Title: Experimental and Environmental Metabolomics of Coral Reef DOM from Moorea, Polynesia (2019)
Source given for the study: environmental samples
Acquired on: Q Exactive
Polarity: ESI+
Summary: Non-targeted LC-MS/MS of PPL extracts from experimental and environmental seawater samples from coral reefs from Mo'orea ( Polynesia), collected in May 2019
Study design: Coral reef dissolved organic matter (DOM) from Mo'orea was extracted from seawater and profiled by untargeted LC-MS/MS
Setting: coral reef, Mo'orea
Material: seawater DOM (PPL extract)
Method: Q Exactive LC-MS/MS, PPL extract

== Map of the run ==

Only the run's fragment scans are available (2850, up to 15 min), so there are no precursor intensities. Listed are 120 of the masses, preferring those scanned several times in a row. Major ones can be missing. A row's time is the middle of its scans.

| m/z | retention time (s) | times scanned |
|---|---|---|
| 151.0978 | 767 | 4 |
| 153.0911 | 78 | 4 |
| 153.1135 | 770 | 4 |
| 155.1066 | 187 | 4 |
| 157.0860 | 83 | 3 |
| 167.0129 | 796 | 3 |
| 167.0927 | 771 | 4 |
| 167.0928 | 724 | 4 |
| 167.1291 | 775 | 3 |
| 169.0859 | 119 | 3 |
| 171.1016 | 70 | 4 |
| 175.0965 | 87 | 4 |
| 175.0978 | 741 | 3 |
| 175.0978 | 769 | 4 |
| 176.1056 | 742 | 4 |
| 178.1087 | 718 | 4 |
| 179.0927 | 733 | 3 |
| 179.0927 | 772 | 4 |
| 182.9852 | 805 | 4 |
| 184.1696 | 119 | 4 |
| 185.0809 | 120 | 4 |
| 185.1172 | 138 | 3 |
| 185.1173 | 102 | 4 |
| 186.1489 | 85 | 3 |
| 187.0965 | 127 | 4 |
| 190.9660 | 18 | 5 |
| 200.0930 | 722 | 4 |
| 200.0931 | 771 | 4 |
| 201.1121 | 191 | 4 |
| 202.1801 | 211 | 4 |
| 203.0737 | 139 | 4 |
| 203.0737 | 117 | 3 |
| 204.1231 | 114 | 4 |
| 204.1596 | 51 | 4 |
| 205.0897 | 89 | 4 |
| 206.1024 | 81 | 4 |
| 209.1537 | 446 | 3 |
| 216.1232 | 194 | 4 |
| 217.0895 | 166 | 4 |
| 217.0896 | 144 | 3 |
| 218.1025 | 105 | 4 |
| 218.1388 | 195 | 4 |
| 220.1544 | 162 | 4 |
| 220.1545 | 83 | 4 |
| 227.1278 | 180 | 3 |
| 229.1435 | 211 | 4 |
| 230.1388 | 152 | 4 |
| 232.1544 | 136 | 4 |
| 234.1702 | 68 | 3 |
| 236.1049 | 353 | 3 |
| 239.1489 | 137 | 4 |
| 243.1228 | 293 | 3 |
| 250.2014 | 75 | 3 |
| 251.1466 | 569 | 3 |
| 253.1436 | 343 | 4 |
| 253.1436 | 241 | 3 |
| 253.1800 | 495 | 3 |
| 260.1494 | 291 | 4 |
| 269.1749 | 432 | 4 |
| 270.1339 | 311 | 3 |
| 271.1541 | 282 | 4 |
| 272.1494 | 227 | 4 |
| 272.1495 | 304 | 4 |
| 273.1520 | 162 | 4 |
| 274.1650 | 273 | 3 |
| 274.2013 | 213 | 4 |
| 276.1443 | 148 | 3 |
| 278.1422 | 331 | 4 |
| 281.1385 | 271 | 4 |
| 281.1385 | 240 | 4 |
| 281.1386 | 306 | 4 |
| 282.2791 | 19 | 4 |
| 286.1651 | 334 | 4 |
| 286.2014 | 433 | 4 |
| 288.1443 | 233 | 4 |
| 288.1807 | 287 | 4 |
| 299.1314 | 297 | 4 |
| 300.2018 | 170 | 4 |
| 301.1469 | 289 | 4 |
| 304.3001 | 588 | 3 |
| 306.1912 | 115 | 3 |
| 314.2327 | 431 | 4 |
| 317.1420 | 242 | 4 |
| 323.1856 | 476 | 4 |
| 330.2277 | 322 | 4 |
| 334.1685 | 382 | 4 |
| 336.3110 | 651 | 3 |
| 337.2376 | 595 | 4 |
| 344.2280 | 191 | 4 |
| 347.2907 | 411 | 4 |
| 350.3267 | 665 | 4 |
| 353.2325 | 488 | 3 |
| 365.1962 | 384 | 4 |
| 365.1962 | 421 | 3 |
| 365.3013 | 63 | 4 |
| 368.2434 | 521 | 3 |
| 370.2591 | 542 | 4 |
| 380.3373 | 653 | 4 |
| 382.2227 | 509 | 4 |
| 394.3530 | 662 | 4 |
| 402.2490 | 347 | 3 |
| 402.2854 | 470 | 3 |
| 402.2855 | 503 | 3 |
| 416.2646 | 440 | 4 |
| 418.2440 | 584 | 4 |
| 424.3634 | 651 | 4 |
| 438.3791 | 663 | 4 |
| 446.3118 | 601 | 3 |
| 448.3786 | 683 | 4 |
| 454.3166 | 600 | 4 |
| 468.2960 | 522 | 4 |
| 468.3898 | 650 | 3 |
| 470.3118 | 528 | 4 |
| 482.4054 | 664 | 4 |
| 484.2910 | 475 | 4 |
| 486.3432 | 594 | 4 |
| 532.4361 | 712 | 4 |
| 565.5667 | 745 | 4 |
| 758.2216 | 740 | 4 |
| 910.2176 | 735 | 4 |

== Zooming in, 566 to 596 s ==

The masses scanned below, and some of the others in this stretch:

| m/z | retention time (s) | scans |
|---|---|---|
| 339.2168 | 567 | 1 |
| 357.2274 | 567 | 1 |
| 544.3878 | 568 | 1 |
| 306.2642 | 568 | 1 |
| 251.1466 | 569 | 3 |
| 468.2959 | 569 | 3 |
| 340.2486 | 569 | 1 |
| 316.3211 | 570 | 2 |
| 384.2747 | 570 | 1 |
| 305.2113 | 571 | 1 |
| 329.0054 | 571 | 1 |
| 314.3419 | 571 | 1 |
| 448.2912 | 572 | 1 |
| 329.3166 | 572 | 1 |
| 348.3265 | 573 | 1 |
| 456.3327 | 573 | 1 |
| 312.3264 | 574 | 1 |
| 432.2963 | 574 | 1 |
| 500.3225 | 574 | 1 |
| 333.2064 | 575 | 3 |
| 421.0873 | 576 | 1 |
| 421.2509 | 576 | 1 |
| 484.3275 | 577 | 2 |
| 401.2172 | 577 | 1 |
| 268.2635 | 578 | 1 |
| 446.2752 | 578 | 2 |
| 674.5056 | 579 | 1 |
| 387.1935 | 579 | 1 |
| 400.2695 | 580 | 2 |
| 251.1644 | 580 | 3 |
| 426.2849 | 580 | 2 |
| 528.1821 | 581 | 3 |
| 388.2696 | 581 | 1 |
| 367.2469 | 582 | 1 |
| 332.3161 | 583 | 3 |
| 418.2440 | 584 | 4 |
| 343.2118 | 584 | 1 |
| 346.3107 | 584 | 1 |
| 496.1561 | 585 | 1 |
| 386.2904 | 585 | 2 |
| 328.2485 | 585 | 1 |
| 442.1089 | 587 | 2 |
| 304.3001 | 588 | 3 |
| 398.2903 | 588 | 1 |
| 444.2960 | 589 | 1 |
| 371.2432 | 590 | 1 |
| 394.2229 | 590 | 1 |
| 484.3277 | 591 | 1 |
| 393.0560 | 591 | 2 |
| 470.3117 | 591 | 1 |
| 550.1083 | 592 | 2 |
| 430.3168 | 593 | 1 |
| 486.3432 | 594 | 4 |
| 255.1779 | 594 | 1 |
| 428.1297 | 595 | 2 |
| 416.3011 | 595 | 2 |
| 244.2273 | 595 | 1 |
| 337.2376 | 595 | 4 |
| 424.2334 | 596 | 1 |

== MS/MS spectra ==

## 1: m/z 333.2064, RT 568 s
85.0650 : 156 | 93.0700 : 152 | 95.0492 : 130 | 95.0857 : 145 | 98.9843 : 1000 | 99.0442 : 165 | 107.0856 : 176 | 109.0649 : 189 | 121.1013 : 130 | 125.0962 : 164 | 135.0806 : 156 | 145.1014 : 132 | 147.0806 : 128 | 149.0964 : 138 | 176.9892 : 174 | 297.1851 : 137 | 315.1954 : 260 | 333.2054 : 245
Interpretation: Assigned product ions: 315.1954 C20H27O3+, 109.0649 C7H9O+, 107.0856 C8H11+. Ion formula C20H29O4+; adduct and structure open. Estimated probability 1.00.

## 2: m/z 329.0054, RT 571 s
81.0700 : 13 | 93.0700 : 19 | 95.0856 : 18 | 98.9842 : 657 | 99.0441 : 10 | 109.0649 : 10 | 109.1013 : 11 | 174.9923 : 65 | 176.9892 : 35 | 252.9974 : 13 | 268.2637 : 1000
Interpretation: Ion formula probably C9H19Cl3O4P+. What was isolated is the M+2 isotope of that ion.

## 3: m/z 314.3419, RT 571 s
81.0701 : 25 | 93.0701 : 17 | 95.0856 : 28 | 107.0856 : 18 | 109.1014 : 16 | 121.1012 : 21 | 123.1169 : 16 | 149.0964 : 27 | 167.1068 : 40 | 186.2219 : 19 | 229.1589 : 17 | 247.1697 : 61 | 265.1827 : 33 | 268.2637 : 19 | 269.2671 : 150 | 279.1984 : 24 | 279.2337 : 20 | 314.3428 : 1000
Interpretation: Ion formula C20H44NO+; adduct and structure open. This scan alone may not settle the call.

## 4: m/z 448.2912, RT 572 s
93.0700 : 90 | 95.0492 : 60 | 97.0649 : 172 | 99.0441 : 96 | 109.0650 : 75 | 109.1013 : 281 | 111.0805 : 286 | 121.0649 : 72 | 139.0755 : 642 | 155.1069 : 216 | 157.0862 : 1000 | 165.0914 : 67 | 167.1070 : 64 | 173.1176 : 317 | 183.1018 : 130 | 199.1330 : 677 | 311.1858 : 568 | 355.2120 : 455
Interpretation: Assigned product ions: 355.2120 C19H31O6+, 199.1330 C11H19O3+, 157.0862 C8H13O3+, 139.0755 C8H11O2+. Likely formula C22H38O8 ([M+NH4]+, ion C22H42NO8+). Estimated probability 0.88.

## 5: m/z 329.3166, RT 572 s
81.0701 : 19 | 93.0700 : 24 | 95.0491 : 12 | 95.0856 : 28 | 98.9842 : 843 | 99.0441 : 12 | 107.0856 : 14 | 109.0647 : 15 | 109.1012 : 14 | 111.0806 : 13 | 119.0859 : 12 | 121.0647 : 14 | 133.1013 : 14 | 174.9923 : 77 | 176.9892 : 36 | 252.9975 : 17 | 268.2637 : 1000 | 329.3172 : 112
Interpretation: Tentatively N,N-dimethyl-3-(tetradecanoylamino)propan-1-amine oxide, CCCCCCCCCCCCCC(=O)NCCC[N+](C)(C)[O-] or a related isomer (C19H40N2O2, [M+H]+). Estimated probability 0.70.

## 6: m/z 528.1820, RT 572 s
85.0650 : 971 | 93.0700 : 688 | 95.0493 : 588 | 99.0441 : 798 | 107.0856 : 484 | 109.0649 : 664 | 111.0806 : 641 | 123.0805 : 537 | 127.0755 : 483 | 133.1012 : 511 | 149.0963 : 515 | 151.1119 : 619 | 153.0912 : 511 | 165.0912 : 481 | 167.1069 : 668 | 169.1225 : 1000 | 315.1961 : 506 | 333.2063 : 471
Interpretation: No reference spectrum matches. Tentative formulas, best first: C22H30N3O12+, score 0.08. Fragments with one fitting formula: 169.1225 C10H17O2+, 109.0649 C7H9O+, 99.0441 C5H7O2+, 93.0700 C7H9+, 85.0650 C5H9O+.

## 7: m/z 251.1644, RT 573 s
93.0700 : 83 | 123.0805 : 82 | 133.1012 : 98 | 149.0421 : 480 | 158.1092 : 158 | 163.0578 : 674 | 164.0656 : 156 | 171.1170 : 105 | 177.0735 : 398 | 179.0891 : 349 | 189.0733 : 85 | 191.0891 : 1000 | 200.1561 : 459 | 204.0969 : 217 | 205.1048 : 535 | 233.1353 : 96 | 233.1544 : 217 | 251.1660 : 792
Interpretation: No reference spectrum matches. No formula scored well. Neutral losses: H2O to 233.1544. Fragments with one fitting formula: 93.0700 C7H9+.

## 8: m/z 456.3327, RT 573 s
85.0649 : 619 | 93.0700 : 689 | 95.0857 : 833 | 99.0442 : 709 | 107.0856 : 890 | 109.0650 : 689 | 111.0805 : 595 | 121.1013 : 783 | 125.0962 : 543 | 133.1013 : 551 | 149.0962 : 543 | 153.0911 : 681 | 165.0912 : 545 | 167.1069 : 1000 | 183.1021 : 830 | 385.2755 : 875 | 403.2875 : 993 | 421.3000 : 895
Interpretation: Fragments: 107.0856 C8H11+, 95.0857 C7H11+. Likely formula C25H42O6 ([M+NH4]+, ion C25H46NO6+). Estimated probability 0.96.
Possible structures for C25H42O6 [M+NH4]+ (probability): Herboxidiene, COC(C(C)O)C(C)C1OC1(C)CC(C)C=CC=C(C)C1OC(CC(=O)O)CCC1C (0.10) | something else (0.90)

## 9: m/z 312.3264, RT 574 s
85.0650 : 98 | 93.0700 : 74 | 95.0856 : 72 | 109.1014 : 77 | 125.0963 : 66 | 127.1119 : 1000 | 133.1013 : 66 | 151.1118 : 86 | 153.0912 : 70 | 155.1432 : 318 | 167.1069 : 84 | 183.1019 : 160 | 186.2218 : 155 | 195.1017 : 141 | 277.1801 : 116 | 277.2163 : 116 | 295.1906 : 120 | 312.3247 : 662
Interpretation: Peaks explained: 186.2218 C12H28N+, 155.1432 C10H19O+, 127.1119 C8H15O+, 85.0650 C5H9O+. Ion formula probably C20H42NO+. Possibly formed in the source. Estimated probability 0.75.

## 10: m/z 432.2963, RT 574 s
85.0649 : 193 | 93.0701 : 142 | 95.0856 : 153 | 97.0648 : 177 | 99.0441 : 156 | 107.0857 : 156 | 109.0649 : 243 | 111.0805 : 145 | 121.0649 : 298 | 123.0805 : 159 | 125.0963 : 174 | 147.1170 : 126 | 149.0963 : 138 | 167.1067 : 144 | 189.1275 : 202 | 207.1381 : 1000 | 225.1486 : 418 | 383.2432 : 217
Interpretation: Assigned product ions: 225.1486 C13H21O3+, 207.1381 C13H19O2+, 121.0649 C8H9O+, 109.0649 C7H9O+. Likely formula C22H38O7 ([M+NH4]+, ion C22H42NO7+). Estimated probability 0.84.

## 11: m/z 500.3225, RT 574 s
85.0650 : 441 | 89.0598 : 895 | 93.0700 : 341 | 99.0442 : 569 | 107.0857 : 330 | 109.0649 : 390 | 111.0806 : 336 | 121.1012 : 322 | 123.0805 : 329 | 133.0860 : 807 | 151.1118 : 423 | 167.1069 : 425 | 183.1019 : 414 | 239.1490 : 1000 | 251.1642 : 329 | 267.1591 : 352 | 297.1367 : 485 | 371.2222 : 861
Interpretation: Assigned product ions: 371.2222 C23H31O4+, 239.1490 C10H23O6+, 89.0598 C4H9O2+. Ion formula probably C26H46NO8+. Estimated probability 0.55.

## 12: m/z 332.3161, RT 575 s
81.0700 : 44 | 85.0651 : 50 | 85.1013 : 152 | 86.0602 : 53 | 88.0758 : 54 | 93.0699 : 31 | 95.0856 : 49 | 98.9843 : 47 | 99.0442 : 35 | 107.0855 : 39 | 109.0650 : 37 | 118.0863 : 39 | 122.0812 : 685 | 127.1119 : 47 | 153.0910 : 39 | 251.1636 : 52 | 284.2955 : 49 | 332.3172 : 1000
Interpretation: Fragments: 122.0812 C4H12NO3+, 88.0758 C4H10NO+, 85.1013 C6H13+. Ion formula probably C19H42NO3+. Estimated probability 0.67.

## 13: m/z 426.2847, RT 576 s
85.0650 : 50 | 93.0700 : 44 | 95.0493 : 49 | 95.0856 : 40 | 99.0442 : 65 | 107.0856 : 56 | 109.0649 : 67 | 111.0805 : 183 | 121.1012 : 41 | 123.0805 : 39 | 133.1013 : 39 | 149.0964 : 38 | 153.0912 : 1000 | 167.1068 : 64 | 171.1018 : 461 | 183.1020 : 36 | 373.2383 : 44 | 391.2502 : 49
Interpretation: Peaks explained: 171.1018 C9H15O3+, 153.0912 C9H13O2+, 111.0805 C7H11O+. Likely formula C23H36O6 ([M+NH4]+, ion C23H40NO6+). Estimated probability 0.98.

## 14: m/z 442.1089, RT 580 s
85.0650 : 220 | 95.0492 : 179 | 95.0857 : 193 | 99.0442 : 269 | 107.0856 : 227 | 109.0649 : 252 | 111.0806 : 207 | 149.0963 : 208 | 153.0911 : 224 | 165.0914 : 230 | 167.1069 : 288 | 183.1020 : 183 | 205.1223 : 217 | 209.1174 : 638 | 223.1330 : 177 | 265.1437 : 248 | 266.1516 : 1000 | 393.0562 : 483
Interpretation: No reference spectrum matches. Tentative formulas, best first: C13H26NNaO12P+, score 0.09. Fragments with one fitting formula: 153.0911 C9H13O2+, 109.0649 C7H9O+, 107.0856 C8H11+, 99.0442 C5H7O2+, 85.0650 C5H9O+.

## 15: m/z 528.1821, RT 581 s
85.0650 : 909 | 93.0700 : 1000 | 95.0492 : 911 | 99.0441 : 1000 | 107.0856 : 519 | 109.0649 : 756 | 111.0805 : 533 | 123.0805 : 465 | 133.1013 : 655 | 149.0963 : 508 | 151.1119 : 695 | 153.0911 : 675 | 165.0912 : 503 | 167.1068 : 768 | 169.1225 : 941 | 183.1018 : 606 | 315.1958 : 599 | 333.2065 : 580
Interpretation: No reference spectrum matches. Tentative formulas, best first: C22H30N3O12+, score 0.10. Fragments with one fitting formula: 169.1225 C10H17O2+, 99.0441 C5H7O2+, 95.0492 C6H7O+, 93.0700 C7H9+, 85.0650 C5H9O+.

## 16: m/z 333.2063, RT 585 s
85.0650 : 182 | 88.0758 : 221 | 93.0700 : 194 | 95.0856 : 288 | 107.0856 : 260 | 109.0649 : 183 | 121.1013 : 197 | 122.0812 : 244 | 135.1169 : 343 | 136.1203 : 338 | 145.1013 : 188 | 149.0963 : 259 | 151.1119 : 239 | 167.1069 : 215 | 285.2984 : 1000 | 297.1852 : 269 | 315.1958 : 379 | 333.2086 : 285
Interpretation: Fragments: 315.1958 C20H27O3+, 135.1169 C10H15+, 95.0856 C7H11+. Likely formula C20H28O4 ([M+H]+, ion C20H29O4+). Estimated probability 0.94.

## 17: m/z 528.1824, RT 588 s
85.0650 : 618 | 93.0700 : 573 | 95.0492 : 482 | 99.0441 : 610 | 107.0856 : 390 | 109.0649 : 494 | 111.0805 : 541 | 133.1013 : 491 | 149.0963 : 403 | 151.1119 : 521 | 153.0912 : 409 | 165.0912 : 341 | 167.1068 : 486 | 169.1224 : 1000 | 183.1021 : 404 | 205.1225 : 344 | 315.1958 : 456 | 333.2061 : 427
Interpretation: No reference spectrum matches. Tentative formulas, best first: C22H30N3O12+, score 0.23. Fragments with one fitting formula: 169.1224 C10H17O2+, 111.0805 C7H11O+, 99.0441 C5H7O2+, 93.0700 C7H9+, 85.0650 C5H9O+.

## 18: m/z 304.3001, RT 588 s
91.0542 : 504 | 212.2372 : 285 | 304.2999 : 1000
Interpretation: Assigned product ions: 212.2372 C14H30N+, 91.0542 C7H7+. Benzododecinium, CCCCCCCCCCCC[N+](C)(C)Cc1ccccc1 or a close isomer (C21H38N, [M]+). Estimated probability 0.97. Class: Benzene and substituted derivatives.

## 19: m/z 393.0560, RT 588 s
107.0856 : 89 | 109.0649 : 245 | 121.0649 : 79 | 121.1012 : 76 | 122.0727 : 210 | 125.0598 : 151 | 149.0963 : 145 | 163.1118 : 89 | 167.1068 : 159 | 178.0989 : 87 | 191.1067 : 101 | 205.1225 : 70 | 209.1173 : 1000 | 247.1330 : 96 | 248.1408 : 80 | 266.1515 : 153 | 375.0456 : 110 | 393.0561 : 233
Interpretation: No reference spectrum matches. Tentative formulas, best first: C16H18BrN4O3+, score 0.14; C19H18ClO5S+, score 0.12. Neutral losses: H2O to 375.0456. Fragments with one fitting formula: 163.1118 C11H15O+, 125.0598 C7H9O2+, 121.0649 C8H9O+, 109.0649 C7H9O+, 107.0856 C8H11+.

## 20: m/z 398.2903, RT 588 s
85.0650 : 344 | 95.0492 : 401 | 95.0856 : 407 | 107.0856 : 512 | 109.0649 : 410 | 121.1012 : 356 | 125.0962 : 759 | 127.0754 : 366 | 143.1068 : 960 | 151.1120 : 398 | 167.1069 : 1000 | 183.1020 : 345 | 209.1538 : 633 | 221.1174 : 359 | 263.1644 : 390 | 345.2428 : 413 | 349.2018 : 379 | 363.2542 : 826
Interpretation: Peaks explained: 363.2542 C22H35O4+, 345.2428 C22H33O3+, 209.1538 C13H21O2+, 143.1068 C8H15O2+, 109.0649 C7H9O+, 107.0856 C8H11+. Likely formula C22H36O5 ([M+NH4]+, ion C22H40NO5+). Estimated probability 0.84.

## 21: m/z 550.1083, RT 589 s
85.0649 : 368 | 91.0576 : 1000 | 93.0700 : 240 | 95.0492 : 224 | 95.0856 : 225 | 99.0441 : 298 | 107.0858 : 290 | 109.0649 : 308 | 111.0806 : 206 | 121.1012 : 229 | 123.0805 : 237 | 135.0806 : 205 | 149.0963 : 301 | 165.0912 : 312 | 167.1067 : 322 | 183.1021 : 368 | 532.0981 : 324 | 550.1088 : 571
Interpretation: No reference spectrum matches. Tentative formulas, best first: C17H28NO17S+, score 0.71. If C17H28NO17S+: fragments: 183.1021 C10H15O3+, 91.0576 C4H11S+, 85.0649 C5H9O+. Neutral losses: H2O to 532.0981.

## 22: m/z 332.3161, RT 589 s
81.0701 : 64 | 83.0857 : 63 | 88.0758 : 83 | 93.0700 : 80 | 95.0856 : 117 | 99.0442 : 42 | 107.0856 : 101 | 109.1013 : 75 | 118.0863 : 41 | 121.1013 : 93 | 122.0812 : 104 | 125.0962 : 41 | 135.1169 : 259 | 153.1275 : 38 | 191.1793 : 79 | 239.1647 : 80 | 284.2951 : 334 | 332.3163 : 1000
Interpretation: Ion formula probably C19H42NO3+. This scan alone may not settle the call. Estimated probability 0.69.

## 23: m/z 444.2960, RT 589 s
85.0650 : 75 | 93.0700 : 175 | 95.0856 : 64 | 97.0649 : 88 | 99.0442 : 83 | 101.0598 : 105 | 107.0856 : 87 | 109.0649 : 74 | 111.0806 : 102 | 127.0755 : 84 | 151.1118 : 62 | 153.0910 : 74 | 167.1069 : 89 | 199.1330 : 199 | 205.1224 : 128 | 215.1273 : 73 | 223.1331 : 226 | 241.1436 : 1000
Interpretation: Peaks explained: 241.1436 C13H21O4+, 223.1331 C13H19O3+. Likely formula C23H38O7 ([M+NH4]+, ion C23H42NO7+). Estimated probability 0.94.

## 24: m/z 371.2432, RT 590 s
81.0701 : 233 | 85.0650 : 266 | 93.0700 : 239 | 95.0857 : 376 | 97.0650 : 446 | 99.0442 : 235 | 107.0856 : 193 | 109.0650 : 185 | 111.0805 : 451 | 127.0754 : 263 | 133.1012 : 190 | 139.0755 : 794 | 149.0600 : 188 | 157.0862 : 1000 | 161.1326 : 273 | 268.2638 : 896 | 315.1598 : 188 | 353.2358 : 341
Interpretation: Assigned ions: 157.0862 C8H13O3+, 139.0755 C8H11O2+, 111.0805 C7H11O+, 97.0650 C6H9O+. Likely formula C20H34O6 ([M+H]+, ion C20H35O6+). Estimated probability 0.82.

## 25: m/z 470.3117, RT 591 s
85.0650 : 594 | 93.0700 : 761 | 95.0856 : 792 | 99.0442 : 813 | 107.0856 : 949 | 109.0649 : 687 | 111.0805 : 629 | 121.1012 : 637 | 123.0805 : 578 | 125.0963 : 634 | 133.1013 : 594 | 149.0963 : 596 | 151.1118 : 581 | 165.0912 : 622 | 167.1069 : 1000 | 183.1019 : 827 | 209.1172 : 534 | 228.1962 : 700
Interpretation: Assigned product ions: 183.1019 C10H15O3+, 107.0856 C8H11+, 99.0442 C5H7O2+, 95.0856 C7H11+. Ion formula C25H44NO7+; adduct and structure open. Estimated probability 0.94.

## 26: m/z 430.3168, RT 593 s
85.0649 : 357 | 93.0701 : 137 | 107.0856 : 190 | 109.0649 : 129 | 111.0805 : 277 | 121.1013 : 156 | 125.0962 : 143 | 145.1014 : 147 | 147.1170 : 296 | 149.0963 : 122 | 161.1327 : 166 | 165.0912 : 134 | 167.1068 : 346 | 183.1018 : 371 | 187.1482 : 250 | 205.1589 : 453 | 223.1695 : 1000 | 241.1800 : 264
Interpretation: Ion formula probably C23H44NO6+. Another ion of the same compound would help confirm this. Estimated probability 0.58.

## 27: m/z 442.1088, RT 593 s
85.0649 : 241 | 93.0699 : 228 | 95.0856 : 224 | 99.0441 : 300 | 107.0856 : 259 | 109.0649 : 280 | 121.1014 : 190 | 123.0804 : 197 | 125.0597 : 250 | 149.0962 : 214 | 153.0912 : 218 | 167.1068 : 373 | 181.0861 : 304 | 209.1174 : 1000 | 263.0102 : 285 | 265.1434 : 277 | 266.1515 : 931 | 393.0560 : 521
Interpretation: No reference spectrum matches. Tentative formulas, best first: C20H25ClNO6S+, score 0.16. Fragments with one fitting formula: 125.0597 C7H9O2+, 109.0649 C7H9O+, 107.0856 C8H11+, 99.0441 C5H7O2+, 85.0649 C5H9O+.

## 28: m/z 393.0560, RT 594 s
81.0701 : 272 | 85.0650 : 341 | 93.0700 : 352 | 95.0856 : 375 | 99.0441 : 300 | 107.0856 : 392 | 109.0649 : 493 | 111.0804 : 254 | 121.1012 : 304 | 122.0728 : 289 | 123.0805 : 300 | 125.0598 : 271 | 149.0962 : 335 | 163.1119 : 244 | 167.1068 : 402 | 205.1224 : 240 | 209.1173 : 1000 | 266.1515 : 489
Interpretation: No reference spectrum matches. No formula scored well. Fragments with one fitting formula: 109.0649 C7H9O+, 107.0856 C8H11+, 95.0856 C7H11+, 93.0700 C7H9+, 85.0650 C5H9O+.

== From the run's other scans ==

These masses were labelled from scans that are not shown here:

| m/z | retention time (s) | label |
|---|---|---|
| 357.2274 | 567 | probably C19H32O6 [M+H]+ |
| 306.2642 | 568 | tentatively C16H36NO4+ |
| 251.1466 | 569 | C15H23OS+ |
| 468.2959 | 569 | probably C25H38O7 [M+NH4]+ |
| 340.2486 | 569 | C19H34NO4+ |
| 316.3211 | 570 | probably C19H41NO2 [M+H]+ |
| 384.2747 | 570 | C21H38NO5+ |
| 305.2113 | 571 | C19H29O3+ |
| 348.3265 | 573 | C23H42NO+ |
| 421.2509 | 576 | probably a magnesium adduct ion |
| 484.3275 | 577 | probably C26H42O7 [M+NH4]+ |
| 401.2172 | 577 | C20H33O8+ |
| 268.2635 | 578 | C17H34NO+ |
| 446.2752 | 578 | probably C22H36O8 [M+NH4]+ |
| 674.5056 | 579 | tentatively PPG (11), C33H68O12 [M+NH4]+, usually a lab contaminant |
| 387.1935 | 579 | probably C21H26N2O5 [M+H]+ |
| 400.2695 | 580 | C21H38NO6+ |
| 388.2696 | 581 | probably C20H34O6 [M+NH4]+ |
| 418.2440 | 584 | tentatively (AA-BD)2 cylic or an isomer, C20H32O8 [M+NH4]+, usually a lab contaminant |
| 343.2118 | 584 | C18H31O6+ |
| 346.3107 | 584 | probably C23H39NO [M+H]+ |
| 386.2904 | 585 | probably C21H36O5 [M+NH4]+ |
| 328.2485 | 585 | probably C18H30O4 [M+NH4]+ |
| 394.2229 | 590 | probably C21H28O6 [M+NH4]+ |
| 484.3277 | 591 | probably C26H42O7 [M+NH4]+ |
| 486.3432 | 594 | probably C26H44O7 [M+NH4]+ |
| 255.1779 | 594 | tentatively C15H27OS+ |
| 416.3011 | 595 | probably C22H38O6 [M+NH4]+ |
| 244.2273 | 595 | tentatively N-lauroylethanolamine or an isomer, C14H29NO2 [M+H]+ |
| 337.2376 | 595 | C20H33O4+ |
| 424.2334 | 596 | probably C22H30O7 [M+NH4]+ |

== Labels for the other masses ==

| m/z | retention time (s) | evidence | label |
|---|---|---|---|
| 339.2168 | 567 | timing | probably [M+H-H2O]+ of the molecule that gives 357.2274 (C19H32O6) |
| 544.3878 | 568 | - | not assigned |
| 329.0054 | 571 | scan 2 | perhaps an isotope peak of C9H19Cl3O4P+ |
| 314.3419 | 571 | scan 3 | probably C20H44NO+ |
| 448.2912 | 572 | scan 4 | probably C22H38O8 [M+NH4]+ |
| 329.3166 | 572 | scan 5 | tentatively N,N-dimethyl-3-(tetradecanoylamino)propan-1-amine oxide or an isomer, C19H40N2O2 [M+H]+, usually a lab contaminant |
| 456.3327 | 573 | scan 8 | probably C25H42O6 [M+NH4]+ |
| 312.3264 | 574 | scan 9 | tentatively C20H42NO+ |
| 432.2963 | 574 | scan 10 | probably C22H38O7 [M+NH4]+ |
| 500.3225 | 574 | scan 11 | tentatively C26H46NO8+ |
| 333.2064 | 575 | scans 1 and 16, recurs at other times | probably C20H28O4 [M+H]+ (perhaps background, or a peak's tail) |
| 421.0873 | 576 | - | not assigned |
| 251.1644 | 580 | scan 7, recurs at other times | not assigned (perhaps background, or a peak's tail) |
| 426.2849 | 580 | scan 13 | probably C23H36O6 [M+NH4]+ |
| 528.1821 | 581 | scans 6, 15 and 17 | not assigned |
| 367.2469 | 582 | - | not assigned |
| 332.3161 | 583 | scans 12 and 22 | tentatively C19H42NO3+ |
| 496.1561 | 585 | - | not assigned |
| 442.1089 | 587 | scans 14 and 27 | not assigned |
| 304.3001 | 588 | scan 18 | Benzododecinium or an isomer, C21H38N [M]+, usually a lab contaminant |
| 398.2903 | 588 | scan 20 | probably C22H36O5 [M+NH4]+ |
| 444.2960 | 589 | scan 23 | probably C23H38O7 [M+NH4]+ |
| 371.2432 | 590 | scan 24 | probably C20H34O6 [M+H]+ |
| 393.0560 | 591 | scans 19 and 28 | not assigned |
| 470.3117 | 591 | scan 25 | C25H44NO7+ |
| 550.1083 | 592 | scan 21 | not assigned |
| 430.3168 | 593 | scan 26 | tentatively C23H44NO6+ |
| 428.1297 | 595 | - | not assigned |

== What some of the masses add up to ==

- At 567 s, 2 masses probably come from one molecule, C19H32O6: 357.2274 [M+H]+ and 339.2168 [M+H-H2O]+.